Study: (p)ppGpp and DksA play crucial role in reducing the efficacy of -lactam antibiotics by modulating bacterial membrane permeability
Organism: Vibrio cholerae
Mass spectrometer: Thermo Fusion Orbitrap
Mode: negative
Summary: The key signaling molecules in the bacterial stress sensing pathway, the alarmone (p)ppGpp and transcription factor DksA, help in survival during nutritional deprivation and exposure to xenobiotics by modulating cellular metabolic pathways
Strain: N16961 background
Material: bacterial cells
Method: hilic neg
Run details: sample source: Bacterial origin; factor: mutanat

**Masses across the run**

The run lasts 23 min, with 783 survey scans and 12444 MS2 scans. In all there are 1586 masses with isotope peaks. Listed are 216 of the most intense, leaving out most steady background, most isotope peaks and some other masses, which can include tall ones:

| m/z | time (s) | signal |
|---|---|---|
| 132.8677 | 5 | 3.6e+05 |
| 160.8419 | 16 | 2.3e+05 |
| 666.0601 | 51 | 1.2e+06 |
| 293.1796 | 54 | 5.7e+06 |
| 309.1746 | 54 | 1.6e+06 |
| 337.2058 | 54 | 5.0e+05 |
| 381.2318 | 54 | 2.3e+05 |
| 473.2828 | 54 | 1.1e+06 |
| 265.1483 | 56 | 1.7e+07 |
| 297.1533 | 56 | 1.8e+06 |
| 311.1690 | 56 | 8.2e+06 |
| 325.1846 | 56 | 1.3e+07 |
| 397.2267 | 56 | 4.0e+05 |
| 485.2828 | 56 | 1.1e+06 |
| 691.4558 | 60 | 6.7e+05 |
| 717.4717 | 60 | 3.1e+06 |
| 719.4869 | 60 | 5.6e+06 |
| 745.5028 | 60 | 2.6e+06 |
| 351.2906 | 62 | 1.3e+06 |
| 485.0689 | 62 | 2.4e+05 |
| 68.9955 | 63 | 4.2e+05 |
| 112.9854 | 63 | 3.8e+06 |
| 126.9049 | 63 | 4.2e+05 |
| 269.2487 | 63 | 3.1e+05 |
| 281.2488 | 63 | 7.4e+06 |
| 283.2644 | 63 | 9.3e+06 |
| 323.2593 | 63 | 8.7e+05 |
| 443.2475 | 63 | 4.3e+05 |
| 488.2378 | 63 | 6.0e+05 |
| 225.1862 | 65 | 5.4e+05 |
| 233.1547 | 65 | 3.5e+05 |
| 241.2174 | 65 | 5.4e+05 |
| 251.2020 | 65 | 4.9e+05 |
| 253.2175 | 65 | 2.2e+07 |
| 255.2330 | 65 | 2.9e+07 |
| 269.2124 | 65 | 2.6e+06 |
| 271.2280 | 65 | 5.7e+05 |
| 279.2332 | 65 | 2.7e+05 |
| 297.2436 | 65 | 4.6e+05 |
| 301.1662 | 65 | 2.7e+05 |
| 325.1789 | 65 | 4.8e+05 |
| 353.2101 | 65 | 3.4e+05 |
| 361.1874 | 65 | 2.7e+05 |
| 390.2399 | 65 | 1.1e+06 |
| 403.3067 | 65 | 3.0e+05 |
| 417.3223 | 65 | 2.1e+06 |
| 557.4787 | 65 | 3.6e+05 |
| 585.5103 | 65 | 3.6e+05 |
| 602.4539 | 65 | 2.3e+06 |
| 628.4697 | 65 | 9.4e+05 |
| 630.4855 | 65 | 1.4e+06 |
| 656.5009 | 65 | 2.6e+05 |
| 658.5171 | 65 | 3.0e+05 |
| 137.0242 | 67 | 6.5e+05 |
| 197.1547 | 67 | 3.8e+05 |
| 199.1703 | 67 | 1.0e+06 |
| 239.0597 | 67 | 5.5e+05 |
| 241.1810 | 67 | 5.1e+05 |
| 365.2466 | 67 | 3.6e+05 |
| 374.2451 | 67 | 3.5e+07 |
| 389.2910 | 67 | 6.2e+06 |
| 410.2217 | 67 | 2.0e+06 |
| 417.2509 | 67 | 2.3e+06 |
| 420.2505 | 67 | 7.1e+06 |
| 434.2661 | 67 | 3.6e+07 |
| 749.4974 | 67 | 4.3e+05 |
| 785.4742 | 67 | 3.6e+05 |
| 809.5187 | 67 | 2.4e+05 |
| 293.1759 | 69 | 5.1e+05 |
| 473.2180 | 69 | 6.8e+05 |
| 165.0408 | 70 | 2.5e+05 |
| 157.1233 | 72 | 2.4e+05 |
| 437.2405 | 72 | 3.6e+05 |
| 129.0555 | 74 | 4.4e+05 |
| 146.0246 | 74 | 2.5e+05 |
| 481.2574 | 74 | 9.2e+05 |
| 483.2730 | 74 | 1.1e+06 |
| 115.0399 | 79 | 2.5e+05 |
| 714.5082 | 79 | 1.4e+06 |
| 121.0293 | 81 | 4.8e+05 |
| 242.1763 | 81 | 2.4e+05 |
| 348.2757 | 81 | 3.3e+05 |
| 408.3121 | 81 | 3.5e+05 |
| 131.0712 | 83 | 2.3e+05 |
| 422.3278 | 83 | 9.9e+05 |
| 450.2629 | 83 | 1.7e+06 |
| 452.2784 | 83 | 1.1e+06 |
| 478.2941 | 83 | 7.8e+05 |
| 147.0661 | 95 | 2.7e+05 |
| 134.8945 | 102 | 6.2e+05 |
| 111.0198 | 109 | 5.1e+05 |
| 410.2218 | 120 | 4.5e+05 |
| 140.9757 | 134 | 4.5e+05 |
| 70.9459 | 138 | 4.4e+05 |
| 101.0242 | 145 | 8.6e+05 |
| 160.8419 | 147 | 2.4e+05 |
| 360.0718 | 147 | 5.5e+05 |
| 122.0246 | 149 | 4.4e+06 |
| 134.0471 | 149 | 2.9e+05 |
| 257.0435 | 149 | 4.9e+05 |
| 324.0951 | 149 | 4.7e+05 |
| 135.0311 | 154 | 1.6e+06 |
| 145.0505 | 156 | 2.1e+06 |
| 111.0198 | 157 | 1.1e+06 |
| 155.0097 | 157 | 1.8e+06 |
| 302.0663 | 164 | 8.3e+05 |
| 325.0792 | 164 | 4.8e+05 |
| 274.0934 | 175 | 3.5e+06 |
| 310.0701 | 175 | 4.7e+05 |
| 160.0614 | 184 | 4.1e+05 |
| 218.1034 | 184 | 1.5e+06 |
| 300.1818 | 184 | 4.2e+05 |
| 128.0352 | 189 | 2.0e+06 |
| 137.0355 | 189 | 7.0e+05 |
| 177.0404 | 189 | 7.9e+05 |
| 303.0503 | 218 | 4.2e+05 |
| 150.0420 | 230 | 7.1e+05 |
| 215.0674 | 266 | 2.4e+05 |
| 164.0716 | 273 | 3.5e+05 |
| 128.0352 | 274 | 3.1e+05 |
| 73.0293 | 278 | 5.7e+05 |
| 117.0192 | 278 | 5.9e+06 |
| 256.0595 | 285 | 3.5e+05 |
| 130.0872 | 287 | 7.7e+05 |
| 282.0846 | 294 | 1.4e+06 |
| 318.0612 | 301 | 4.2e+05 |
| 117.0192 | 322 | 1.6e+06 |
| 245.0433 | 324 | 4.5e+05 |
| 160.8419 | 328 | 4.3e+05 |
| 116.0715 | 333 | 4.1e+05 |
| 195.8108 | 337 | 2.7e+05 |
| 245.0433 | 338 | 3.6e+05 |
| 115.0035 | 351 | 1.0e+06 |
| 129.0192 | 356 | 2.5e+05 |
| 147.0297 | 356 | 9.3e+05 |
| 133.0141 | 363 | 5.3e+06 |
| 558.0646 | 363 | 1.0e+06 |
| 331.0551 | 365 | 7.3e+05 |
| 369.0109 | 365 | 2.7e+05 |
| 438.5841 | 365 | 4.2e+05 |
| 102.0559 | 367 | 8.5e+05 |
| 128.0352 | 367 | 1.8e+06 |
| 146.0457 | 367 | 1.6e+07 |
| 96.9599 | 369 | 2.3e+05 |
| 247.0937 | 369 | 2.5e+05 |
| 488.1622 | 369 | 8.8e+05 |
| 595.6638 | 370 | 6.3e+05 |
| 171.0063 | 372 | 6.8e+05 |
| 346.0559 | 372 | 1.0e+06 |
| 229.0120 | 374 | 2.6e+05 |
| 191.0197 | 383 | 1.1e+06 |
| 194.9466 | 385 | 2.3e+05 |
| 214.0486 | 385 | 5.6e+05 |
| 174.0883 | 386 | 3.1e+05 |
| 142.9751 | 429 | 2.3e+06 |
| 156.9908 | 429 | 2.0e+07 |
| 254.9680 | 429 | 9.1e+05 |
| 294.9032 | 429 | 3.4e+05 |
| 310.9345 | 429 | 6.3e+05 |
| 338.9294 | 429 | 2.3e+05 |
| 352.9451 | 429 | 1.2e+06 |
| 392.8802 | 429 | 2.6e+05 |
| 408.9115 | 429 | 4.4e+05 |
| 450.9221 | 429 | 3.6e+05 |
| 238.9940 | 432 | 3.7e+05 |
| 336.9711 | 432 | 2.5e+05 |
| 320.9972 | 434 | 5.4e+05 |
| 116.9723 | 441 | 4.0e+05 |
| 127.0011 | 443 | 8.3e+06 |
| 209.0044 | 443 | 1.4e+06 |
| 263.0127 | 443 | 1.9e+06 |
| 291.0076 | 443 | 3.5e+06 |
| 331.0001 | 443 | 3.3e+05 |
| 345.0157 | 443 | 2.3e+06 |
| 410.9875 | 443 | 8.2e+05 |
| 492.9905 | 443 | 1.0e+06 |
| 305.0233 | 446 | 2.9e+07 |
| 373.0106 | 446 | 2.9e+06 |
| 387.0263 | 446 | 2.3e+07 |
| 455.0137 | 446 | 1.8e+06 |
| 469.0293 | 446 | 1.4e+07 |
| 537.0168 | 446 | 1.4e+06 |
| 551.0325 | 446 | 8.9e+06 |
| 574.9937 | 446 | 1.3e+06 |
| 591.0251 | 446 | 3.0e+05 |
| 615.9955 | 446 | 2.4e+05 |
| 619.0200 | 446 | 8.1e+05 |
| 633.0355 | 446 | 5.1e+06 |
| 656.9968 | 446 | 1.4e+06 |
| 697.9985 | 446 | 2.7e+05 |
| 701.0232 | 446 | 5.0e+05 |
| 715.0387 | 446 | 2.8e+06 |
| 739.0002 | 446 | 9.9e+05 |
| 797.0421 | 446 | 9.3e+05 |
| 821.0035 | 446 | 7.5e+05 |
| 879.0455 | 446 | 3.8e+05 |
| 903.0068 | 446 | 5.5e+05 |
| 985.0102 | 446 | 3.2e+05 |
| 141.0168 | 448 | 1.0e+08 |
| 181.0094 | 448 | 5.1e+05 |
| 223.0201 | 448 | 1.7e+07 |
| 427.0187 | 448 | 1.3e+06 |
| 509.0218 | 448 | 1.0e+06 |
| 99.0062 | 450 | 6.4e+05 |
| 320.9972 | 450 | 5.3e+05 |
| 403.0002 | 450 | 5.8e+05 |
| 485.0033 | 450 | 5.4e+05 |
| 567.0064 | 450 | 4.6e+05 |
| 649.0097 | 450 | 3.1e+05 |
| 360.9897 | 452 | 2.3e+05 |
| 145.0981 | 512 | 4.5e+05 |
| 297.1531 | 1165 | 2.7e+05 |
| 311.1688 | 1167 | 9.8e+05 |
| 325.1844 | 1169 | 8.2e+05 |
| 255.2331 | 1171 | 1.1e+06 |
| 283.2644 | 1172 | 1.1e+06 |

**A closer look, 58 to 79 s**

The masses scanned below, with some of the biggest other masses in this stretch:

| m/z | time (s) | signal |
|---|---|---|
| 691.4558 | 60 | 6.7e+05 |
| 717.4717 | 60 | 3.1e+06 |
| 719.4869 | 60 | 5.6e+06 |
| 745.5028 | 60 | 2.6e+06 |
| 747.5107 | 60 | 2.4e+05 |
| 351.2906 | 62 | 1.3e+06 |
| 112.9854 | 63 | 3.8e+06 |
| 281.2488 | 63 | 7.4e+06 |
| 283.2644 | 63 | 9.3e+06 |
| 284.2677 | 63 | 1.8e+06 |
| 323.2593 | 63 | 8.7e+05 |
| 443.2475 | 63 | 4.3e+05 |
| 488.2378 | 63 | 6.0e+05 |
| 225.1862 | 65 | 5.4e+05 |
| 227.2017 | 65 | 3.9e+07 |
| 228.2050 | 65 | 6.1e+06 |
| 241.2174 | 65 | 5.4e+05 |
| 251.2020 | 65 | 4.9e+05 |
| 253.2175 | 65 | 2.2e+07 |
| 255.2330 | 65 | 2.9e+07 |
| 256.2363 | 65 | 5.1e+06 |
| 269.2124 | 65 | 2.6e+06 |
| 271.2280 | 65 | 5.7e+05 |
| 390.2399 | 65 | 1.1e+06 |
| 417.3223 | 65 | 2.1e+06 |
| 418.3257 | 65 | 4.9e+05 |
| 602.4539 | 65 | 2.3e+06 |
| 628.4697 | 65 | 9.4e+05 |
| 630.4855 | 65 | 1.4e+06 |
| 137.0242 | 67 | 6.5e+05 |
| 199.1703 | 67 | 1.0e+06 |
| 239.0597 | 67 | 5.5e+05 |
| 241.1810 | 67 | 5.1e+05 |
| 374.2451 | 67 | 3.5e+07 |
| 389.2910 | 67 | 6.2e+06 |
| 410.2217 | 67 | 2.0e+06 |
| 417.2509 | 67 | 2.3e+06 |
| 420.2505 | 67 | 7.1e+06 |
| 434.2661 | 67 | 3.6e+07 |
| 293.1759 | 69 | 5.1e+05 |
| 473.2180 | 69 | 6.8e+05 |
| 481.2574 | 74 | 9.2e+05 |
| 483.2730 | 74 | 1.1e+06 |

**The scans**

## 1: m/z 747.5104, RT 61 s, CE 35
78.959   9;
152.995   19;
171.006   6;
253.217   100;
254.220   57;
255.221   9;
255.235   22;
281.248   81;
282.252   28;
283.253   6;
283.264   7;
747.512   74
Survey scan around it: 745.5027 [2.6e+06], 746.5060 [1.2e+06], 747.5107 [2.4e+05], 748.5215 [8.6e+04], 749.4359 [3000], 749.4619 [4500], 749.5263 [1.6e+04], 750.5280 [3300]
Best ion formula, uncertain: C40H74O10P-.

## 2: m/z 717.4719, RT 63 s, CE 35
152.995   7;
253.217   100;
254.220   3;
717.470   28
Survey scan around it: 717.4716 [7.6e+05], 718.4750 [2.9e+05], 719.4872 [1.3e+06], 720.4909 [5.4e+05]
[M-H]- of PG 16:1_16:1, C38H71O10P (rule-based lipid annotation).
Peak assignments: 717.470 = C38H70O10P- (precursor); 253.217 = C16H29O2-; 152.995 = C3H6O5P-

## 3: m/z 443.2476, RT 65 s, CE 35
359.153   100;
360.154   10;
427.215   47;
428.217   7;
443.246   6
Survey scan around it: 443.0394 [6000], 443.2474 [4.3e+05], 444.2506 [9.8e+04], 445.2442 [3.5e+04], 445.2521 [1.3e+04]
Ranked ion formulas (unconfirmed): C23H39O6S-, score 0.74. The first would be C23H40O6S as [M-H]-. Under C23H39O6S-: assigned product ions: 427.215 C22H35O6S-, 359.153 C17H27O6S-. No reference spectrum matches.

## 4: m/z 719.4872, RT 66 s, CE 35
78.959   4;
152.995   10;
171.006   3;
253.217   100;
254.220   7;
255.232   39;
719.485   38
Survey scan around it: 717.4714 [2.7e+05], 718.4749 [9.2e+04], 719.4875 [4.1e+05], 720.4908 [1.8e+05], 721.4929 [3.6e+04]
The fragments point to phosphatidylglycerol (or its isomer BMP): PG 16:0_16:1, C38H73O10P, [M-H]-.
Peak assignments: 719.485 = C38H72O10P- (precursor); 255.232 = C16H31O2-; 253.217 = C16H29O2-; 152.995 = C3H6O5P-

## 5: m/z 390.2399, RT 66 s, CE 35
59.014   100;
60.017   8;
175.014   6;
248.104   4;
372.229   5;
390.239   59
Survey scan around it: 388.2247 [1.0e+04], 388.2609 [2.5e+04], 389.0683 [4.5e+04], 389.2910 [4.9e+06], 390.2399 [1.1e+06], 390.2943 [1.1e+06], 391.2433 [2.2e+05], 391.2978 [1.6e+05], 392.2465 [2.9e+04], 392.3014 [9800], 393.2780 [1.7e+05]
Ranked ion formulas (unconfirmed): C21H32N3O4-, score 0.96. The first would be C21H33N3O4 as [M-H]-. Under C21H32N3O4-: peaks explained: 372.229 C21H30N3O3-, 59.014 C2H3O2-. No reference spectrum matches. The spectrum may be mixed.

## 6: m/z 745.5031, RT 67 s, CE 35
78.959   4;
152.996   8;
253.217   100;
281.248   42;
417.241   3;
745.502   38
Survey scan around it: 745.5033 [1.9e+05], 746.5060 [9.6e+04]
PG 16:1_18:1, C40H75O10P, [M-H]-; phosphatidylglycerol (or its isomer BMP) by its class-specific fragments.
Peak assignments: 745.502 = C40H74O10P- (precursor); 281.248 = C18H33O2-; 253.217 = C16H29O2-; 152.996 = C3H6O5P-

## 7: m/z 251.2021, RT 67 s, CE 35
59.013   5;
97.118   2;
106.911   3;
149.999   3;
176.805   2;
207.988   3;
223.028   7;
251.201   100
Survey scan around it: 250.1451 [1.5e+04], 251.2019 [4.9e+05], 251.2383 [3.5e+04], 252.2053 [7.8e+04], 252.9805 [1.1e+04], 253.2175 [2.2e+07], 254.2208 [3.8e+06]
Composition C16H27O2-; not identified further. Another ion of the same compound would help confirm this.

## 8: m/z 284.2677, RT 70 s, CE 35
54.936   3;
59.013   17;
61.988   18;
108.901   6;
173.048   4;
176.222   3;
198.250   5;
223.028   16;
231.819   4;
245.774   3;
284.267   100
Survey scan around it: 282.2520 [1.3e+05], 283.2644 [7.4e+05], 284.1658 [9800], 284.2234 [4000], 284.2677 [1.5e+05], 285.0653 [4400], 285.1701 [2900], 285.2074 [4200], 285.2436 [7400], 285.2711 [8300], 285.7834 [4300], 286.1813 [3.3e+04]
Composition C18H35O2-; not identified further. The selected precursor is its M+1 isotope peak.

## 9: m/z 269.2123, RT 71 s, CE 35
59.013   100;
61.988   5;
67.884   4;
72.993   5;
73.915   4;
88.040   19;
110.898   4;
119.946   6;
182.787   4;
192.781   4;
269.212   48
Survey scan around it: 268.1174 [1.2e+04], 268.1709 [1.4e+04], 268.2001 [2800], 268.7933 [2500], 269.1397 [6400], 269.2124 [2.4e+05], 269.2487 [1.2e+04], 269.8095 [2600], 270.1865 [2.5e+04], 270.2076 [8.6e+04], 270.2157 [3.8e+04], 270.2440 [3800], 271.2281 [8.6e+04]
Composition C16H29O3-; not identified further. A better scan would help confirm this.
Peak assignments: 269.212 = C16H29O3- (precursor); 72.993 = C2HO3-; 59.013 = C2H3O2-

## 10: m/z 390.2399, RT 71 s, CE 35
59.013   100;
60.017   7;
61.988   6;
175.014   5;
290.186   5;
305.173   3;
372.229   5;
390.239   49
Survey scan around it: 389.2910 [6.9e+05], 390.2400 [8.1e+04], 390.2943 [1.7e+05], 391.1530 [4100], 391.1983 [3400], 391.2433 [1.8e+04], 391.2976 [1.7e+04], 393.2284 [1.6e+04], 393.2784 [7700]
Ranked ion formulas (unconfirmed): C21H32N3O4-, score 0.94. The first would be C21H33N3O4 as [M-H]-. Under C21H32N3O4-: assigned ions: 372.229 C21H30N3O3-, 290.186 C16H24N3O2-, 59.013 C2H3O2-. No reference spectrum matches. The spectrum may be mixed.

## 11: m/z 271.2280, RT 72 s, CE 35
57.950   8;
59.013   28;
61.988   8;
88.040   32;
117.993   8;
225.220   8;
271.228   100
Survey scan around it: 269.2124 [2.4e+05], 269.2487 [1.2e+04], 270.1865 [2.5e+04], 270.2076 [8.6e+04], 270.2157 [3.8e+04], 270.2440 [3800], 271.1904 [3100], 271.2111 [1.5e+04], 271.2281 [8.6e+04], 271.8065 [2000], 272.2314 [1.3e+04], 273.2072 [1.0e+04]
Best ion formula, uncertain: C16H31O3-.

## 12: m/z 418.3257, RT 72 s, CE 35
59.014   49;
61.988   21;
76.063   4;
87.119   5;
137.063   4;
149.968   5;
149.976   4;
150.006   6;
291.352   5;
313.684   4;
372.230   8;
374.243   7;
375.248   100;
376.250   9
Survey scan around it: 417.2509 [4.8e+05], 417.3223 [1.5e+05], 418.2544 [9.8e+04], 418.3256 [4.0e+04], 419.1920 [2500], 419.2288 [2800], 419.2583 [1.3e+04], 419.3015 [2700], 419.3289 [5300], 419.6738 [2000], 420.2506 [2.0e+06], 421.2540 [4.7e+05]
Composition C23H45O6-; not identified further. The selected precursor is its M+1 isotope peak. The spectrum may be mixed.

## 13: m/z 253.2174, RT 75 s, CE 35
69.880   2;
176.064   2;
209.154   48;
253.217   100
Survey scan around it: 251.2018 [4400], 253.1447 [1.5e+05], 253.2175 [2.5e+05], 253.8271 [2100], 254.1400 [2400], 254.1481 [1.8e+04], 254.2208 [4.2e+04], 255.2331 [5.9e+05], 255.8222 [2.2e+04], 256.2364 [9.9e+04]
C16H29O2-; most likely C16H30O2 as [M-H]-. No structure assigned.
Peak assignments: 253.217 = C16H29O2- (precursor); 209.154 = C13H21O2- loss of C3H8

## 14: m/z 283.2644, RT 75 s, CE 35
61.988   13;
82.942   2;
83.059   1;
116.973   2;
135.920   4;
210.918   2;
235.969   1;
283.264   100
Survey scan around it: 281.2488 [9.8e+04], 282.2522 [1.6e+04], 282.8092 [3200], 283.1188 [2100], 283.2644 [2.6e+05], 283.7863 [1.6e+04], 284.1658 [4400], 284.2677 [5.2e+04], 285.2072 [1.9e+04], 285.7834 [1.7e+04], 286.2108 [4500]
Best ion formula, uncertain: C18H35O2-.

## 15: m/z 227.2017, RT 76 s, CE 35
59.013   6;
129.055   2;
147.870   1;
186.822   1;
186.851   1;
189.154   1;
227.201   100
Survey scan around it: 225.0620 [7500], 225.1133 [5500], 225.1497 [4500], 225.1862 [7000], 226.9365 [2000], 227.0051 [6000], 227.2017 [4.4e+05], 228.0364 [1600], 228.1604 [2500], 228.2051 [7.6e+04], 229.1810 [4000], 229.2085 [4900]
C14H27O2-; most likely C14H28O2 as [M-H]-. No structure assigned.

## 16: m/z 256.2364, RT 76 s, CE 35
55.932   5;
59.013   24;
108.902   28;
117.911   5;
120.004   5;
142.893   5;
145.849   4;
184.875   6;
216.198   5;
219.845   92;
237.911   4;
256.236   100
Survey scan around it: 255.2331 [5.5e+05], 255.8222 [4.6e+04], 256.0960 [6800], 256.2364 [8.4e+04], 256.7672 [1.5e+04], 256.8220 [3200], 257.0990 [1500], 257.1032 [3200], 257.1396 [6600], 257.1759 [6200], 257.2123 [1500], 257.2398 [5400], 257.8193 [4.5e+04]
Composition C16H31O2-; not identified further. The selected precursor is its M+1 isotope peak.

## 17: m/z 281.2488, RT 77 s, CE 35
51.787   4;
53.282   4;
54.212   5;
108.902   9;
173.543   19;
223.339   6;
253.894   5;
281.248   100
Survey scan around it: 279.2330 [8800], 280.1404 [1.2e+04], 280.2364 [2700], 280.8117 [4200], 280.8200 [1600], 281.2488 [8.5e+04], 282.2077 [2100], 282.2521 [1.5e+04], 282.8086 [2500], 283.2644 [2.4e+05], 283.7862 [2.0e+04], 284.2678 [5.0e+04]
Best ion formula, uncertain: C18H33O2-. A better scan would help confirm this.

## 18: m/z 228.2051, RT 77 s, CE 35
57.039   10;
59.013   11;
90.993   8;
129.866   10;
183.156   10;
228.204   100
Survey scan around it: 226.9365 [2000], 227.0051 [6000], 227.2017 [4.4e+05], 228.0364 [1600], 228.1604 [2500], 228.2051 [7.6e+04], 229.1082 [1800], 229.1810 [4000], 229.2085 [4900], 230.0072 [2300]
Composition C14H27O2-; not identified further. The selected precursor is its M+1 isotope peak.

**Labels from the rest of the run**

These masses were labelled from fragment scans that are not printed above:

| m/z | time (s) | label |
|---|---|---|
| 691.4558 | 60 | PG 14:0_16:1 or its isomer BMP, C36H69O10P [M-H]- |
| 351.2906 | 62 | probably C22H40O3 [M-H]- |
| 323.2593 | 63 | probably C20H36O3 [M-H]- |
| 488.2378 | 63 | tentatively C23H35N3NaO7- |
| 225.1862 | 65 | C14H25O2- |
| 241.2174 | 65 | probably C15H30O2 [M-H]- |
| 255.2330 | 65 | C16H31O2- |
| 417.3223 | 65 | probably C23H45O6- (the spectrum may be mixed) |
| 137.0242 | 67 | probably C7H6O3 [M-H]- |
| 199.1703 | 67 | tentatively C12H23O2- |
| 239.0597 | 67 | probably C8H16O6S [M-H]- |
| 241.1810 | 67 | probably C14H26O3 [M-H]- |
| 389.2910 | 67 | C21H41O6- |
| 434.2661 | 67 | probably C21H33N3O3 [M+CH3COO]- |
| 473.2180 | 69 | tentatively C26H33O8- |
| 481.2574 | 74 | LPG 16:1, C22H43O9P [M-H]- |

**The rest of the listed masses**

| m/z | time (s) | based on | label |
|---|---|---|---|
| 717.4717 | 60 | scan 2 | PG 16:1_16:1 or its isomer BMP, C38H71O10P [M-H]- |
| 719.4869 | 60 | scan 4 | PG 16:0_16:1 or its isomer BMP, C38H73O10P [M-H]- |
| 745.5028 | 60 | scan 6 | PG 16:1_18:1 or its isomer BMP, C40H75O10P [M-H]- |
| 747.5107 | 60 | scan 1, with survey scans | probably an isotope peak of 745.5028 |
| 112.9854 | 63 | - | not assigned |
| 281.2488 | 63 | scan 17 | tentatively C18H33O2- |
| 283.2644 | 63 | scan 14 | tentatively C18H35O2- |
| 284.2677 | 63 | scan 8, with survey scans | probably an isotope peak of 283.2644 |
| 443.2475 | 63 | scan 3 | not assigned |
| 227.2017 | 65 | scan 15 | probably C14H28O2 [M-H]- |
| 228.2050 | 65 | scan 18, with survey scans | probably an isotope peak of 227.2017 |
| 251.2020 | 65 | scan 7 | probably C16H27O2- |
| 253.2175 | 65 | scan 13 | probably C16H30O2 [M-H]- |
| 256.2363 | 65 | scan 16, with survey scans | probably an isotope peak of 255.2330 |
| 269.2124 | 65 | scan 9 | probably C16H29O3- |
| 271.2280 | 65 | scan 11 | tentatively C16H31O3- |
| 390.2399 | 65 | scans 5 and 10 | not assigned |
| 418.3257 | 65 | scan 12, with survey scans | probably an isotope peak of 417.3223 |
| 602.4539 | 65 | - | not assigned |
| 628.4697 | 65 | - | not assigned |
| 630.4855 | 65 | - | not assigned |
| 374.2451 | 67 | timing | probably [M-H]- of the molecule that gives 434.2661 (C21H33N3O3) |
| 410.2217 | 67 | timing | probably [M+Cl]- of the molecule that gives 434.2661 (C21H33N3O3) |
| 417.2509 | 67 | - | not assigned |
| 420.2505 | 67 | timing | probably [M+HCOO]- of the molecule that gives 434.2661 (C21H33N3O3) |
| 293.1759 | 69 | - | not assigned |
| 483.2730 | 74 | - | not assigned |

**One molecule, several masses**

- At 67 s, 4 masses probably come from one molecule, C21H33N3O3: 434.2661 [M+CH3COO]-, 374.2451 [M-H]-, 420.2505 [M+HCOO]- and 410.2217 [M+Cl]-.